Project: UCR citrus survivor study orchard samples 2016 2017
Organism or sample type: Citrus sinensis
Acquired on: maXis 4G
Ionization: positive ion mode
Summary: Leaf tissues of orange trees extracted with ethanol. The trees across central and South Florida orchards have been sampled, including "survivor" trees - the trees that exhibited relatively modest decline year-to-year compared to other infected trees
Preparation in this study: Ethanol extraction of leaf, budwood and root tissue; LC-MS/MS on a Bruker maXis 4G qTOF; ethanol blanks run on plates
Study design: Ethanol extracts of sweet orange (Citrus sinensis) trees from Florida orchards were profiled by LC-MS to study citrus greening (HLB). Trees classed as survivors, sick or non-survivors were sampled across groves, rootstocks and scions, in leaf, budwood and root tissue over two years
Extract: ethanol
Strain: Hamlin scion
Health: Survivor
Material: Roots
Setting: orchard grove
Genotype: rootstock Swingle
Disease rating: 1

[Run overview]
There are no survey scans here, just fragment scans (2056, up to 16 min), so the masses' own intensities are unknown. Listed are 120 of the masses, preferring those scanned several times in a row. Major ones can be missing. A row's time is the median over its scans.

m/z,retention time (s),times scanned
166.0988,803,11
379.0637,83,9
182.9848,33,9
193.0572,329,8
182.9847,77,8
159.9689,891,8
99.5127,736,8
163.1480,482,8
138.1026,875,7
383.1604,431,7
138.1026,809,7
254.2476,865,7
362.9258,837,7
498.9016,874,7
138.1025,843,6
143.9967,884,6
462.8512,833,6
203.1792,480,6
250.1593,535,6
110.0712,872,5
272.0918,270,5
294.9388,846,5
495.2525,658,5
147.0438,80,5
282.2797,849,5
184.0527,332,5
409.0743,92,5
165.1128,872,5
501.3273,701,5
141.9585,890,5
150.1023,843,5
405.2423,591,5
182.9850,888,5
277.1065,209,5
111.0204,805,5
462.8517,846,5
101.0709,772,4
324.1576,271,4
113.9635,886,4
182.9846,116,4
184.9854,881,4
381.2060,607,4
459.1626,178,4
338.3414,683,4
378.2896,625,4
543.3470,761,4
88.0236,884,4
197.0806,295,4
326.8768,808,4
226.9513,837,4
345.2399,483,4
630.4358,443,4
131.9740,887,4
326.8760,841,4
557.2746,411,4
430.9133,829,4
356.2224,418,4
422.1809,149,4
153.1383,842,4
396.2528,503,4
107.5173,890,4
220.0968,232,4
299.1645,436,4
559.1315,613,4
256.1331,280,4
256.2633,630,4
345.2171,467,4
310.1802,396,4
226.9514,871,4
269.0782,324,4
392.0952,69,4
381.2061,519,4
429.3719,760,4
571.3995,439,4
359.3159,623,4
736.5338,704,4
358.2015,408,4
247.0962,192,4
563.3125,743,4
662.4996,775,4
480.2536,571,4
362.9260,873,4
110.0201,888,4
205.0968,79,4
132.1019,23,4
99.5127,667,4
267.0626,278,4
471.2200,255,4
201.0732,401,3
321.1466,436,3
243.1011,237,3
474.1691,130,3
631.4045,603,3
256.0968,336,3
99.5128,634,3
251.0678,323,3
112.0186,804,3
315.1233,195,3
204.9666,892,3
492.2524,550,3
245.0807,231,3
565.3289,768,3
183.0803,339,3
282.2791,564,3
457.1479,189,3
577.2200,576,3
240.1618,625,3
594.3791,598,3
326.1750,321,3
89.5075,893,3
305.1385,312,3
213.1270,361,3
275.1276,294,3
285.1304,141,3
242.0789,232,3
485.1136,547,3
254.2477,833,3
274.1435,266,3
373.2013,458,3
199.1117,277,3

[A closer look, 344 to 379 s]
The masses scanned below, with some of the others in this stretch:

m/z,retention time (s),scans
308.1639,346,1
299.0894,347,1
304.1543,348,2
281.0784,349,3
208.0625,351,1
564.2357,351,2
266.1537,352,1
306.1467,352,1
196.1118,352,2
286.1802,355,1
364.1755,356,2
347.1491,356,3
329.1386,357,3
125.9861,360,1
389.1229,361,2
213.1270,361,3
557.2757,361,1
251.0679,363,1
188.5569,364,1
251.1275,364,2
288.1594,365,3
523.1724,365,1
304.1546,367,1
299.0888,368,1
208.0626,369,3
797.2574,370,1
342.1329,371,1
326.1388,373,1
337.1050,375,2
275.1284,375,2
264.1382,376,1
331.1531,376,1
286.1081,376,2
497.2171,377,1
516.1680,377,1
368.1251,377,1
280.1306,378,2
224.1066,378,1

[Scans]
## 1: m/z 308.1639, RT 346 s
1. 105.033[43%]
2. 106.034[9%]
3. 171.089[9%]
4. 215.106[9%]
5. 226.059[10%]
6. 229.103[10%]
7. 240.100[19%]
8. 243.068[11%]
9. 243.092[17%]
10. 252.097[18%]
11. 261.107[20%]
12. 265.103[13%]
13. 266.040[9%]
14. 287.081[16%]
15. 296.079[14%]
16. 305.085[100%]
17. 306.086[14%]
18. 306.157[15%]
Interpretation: Ion formula probably C20H22NO2+. This scan alone may not settle the call. Much of the strong signal is not assigned to this ion.

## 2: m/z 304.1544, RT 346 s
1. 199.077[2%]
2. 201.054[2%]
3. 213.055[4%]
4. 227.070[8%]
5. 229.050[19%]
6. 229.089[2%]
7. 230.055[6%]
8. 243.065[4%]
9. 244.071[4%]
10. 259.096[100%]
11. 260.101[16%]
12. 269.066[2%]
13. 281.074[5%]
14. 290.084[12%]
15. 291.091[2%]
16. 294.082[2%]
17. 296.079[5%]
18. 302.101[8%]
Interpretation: Ion formula probably C17H22NO4+. Estimated probability 0.73.

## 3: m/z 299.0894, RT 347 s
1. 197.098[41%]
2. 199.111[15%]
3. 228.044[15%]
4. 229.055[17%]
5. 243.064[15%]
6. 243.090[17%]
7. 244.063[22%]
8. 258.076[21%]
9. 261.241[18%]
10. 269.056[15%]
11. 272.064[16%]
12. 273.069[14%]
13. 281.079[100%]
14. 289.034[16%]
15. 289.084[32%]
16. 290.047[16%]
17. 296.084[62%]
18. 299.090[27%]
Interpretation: Ion formula probably C15H16NaO5+. Much of the strong signal is not assigned to this ion.

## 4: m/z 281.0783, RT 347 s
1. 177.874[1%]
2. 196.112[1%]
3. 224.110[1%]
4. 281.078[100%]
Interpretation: Ion formula probably C15H14NaO4+. This scan alone may not settle the call.

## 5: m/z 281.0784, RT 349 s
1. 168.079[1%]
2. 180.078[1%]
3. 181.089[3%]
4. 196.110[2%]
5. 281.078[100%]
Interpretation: Ion formula probably C15H14NaO4+. This scan alone may not settle the call.

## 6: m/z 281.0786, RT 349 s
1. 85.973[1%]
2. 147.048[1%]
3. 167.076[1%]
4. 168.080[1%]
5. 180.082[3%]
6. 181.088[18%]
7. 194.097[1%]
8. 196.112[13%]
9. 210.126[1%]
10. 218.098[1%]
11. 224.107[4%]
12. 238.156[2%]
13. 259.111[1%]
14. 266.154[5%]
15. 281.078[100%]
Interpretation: Ion formula probably C15H14NaO4+. This scan alone may not settle the call.

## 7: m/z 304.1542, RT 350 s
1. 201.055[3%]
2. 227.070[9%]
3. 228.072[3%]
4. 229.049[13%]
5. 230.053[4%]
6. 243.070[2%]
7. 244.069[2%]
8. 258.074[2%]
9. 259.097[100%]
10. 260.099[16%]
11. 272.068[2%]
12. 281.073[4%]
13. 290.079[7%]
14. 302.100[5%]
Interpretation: Ion formula probably C17H22NO4+. Estimated probability 0.73.

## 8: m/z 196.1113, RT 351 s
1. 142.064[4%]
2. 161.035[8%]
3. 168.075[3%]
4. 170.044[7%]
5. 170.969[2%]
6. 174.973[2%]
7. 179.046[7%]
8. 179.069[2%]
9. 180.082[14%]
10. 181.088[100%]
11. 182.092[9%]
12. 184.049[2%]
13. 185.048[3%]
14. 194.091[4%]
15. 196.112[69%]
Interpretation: Ion formula probably C14H14N+. May be an in-source fragment. Estimated probability 0.88.

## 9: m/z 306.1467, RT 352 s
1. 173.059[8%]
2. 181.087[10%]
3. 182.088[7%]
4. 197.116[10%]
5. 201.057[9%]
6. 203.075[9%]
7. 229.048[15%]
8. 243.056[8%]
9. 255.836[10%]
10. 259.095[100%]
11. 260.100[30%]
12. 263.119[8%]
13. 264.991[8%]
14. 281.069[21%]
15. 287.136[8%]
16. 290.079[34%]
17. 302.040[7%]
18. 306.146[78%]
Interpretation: Likely formula C18H21NO2 ([M+Na]+, ion C18H21NNaO2+). Another ion of the same compound would help confirm this. Estimated probability 0.72.

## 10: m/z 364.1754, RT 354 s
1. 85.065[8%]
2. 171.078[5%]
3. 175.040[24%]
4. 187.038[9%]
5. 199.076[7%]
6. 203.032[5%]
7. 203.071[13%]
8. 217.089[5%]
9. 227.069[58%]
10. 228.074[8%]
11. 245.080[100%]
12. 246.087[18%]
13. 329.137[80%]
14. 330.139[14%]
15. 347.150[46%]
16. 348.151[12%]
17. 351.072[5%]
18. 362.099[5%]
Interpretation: Tentatively CC(C)CC(=O)OC1C(O)c2c(ccc3ccc(=O)oc23)OC1(C)C or a related isomer (C19H22O6, [M+NH4]+). Estimated probability 0.51. Class: Coumarins and derivatives.
Ranked candidates for C19H22O6 [M+NH4]+: CC(C)CC(=O)OC1C(O)c2c(ccc3ccc(=O)oc23)OC1(C)C, p=34%; CC(C)CC(=O)OC1c2c(ccc3ccc(=O)oc23)OC(C)(C)C1O, p=8%; CCC(C)C(=O)OC1C(O)c2c(ccc3ccc(=O)oc23)OC1(C)C, p=6%; CCC(C)C(=O)OC1c2c(ccc3ccc(=O)oc23)OC(C)(C)C1O, p=3%; none of these, p=49%

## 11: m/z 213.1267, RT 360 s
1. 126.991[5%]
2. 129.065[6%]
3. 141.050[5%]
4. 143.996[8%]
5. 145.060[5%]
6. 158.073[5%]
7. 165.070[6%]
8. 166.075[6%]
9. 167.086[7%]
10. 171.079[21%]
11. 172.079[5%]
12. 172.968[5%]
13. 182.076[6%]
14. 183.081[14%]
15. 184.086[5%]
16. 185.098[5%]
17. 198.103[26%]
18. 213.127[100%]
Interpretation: Ion formula probably C15H17O+.

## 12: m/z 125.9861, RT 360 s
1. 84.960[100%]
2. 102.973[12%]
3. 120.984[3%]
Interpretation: Probably not a sample metabolite as such: calcium adduct ion, CaC3H4NO2+. Estimated probability 0.65.

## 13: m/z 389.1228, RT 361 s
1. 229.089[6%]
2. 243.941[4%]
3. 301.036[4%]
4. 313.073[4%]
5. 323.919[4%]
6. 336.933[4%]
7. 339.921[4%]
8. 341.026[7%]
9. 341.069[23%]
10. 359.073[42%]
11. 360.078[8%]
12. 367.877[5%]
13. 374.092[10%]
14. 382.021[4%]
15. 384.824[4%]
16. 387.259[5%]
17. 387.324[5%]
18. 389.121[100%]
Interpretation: Likely formula C20H20O8 ([M+H]+, ion C20H21O8+).

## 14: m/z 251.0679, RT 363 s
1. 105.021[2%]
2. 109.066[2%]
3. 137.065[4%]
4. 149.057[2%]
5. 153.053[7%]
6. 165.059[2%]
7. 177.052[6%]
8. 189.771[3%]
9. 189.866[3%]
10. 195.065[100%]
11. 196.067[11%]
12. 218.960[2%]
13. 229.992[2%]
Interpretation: Ion formula probably C14H12NaO3+. Another ion of the same compound would help confirm this. Much of the strong signal is not assigned to this ion.

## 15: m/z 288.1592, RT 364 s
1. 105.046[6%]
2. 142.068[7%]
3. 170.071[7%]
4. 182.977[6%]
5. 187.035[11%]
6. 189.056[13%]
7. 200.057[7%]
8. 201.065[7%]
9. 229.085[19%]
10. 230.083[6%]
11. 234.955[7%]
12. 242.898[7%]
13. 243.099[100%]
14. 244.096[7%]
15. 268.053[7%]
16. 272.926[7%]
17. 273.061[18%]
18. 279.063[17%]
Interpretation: Ion formula probably C17H22NO3+. Estimated probability 0.84.

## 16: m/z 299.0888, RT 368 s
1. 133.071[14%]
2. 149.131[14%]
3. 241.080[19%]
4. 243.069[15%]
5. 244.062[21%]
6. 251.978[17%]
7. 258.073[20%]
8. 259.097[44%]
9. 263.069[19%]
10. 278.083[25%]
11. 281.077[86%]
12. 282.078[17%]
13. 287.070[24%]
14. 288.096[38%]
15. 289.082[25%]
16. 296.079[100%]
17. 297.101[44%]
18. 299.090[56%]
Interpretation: Ion formula probably C15H16NaO5+. This scan alone may not settle the call. Much of the strong signal is not assigned to this ion.

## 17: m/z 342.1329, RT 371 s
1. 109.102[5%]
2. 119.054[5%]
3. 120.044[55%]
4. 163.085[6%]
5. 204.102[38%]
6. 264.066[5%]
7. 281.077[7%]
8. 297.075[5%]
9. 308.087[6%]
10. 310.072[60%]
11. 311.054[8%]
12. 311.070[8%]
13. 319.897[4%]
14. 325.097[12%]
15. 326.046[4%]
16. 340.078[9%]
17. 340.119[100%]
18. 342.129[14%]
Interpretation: Ion formula probably C19H20NO5+.

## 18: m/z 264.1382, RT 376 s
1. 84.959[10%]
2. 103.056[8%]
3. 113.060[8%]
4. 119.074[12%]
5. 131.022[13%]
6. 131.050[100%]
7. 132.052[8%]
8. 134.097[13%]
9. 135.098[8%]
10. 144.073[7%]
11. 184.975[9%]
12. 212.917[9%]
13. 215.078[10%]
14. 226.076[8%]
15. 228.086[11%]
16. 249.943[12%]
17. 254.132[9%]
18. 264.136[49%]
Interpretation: [M+H]+ of C18H17NO, probably N-methyl-3-phenyl-N-[(Z)-2-phenylethenyl]prop-2-enamide, CN(C=Cc1ccccc1)C(=O)C=Cc1ccccc1. Estimated probability 0.70.
Ranked candidates for C18H17NO [M+H]+: N-methyl-3-phenyl-N-[(Z)-2-phenylethenyl]prop-2-enamide, CN(C=Cc1ccccc1)C(=O)C=Cc1ccccc1, p=70%; none of these, p=30%

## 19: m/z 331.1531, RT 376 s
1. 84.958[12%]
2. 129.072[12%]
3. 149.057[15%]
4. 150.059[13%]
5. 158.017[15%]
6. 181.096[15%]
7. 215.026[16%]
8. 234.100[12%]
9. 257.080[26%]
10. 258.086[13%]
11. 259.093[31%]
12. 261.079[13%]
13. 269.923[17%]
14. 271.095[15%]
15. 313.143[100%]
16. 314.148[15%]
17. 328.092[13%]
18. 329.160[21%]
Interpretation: Ion formula probably C19H23O5+. Much of the strong signal is not assigned to this ion.

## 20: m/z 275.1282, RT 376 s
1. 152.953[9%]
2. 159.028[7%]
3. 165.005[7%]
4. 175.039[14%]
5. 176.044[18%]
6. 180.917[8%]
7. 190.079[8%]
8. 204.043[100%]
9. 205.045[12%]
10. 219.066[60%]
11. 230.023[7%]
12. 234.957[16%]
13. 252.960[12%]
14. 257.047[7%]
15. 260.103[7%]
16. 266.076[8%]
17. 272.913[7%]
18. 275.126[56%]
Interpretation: Likely formula C16H18O4 ([M+H]+, ion C16H19O4+). Estimated probability 0.89. Class: Coumarins and derivatives.
Ranked candidates for C16H18O4 [M+H]+: Coumurrayin, COc1cc(OC)c2ccc(=O)oc2c1CC=C(C)C, p=10%; O-Methylcedrelopsin, COc1cc2ccc(=O)oc2c(CC=C(C)C)c1OC, p=6%; 5,6-dimethoxy-8-(3-methylbut-2-enyl)chromen-2-one, COc1cc(CC=C(C)C)c2oc(=O)ccc2c1OC, p=5%; 6,7-dimethoxy-5-prenyl coumarin, COc1cc2oc(=O)ccc2c(CC=C(C)C)c1OC, p=4%; none of these, p=75%

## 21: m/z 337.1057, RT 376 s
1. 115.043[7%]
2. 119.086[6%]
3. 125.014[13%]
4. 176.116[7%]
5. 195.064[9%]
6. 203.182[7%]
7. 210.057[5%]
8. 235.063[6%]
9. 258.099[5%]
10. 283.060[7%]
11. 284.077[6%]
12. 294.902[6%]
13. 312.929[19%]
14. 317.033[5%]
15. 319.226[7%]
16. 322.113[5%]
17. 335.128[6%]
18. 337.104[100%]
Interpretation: By mass alone: 119.086 C9H11+.

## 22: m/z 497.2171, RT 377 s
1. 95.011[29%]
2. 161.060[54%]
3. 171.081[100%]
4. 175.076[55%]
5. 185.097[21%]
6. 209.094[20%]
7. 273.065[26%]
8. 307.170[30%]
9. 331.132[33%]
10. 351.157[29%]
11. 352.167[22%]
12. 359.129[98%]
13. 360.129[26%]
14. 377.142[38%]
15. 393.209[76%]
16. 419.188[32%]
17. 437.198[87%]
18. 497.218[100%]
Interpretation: Ion formula probably C28H33O8+. Estimated probability 0.87.

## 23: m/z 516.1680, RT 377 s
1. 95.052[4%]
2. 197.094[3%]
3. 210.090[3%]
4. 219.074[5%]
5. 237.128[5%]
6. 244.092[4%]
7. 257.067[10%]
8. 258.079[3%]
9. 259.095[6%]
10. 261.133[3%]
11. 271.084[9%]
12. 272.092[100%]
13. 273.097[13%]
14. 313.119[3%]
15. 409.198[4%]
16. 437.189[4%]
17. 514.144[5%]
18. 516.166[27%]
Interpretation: Likely formula C29H25NO8 ([M+H]+, ion C29H26NO8+). This scan alone may not settle the call. Estimated probability 0.88.
Ranked candidates for C29H25NO8 [M+H]+: Neoacrimarine G, COc1cc(O)c2c(=O)c3cccc(OC4c5c(ccc6ccc(=O)oc56)OC(C)(C)C4O)c3n(C)c2c1, p=38%; COc1ccc2c(=O)c3ccc(O)c(OC4c5c(ccc6ccc(=O)oc56)OC(C)(C)C4O)c3n(C)c2c1 (in silico), p=3%; none of these, p=59%

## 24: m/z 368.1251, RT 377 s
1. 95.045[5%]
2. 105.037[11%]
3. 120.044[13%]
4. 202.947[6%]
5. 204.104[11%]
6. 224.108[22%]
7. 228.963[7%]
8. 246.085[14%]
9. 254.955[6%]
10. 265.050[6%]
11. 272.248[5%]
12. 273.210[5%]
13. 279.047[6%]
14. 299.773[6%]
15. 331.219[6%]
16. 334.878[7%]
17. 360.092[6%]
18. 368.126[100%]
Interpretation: Ion formula probably C22H19NNaO3+. Another ion of the same compound would help confirm this.

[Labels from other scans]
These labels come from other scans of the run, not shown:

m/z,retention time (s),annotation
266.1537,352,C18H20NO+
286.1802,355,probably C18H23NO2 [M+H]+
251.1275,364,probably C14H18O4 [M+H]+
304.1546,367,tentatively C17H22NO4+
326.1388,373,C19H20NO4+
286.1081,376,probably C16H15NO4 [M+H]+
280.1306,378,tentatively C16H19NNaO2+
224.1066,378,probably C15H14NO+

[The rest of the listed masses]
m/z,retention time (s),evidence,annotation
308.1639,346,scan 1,tentatively C20H22NO2+ (the spectrum may be mixed)
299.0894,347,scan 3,tentatively C15H16NaO5+ (the spectrum may be mixed)
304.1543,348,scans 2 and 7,tentatively C17H22NO4+
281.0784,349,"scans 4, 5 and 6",tentatively C15H14NaO4+
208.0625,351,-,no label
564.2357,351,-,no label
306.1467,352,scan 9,probably C18H21NO2 [M+Na]+
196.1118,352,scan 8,tentatively C14H14N+
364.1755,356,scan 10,"tentatively CC(C)CC(=O)OC1C(O)c2c(ccc3ccc(=O)oc23)OC1(C)C or an isomer, C19H22O6 [M+NH4]+"
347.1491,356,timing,probably [M+H]+ of the molecule that gives 364.1755 (C19H22O6)
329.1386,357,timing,probably [M+H-H2O]+ of the molecule that gives 364.1755 (C19H22O6)
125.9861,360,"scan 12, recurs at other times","probably a calcium adduct ion (perhaps background, or a peak's tail)"
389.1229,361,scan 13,probably C20H20O8 [M+H]+
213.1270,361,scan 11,tentatively C15H17O+
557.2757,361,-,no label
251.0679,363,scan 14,tentatively C14H12NaO3+ (the spectrum may be mixed)
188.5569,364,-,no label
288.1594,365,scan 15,tentatively C17H22NO3+
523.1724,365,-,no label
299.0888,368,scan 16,tentatively C15H16NaO5+ (the spectrum may be mixed)
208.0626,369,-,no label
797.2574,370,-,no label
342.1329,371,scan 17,tentatively C19H20NO5+
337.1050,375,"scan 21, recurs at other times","no label (perhaps background, or a peak's tail)"
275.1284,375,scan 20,probably C16H18O4 [M+H]+
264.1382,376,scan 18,"likely N-methyl-3-phenyl-N-[(Z)-2-phenylethenyl]prop-2-enamide, C18H17NO [M+H]+"
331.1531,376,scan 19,tentatively C19H23O5+ (the spectrum may be mixed)
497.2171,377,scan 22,tentatively C28H33O8+
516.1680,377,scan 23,probably C29H25NO8 [M+H]+
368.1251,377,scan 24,tentatively C22H19NNaO3+

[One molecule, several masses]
- At 356 s, 3 masses probably come from one molecule, tentatively CC(C)CC(=O)OC1C(O)c2c(ccc3ccc(=O)oc23)OC1(C)C or an isomer (C19H22O6): 364.1755 [M+NH4]+, 347.1491 [M+H]+ and 329.1386 [M+H-H2O]+.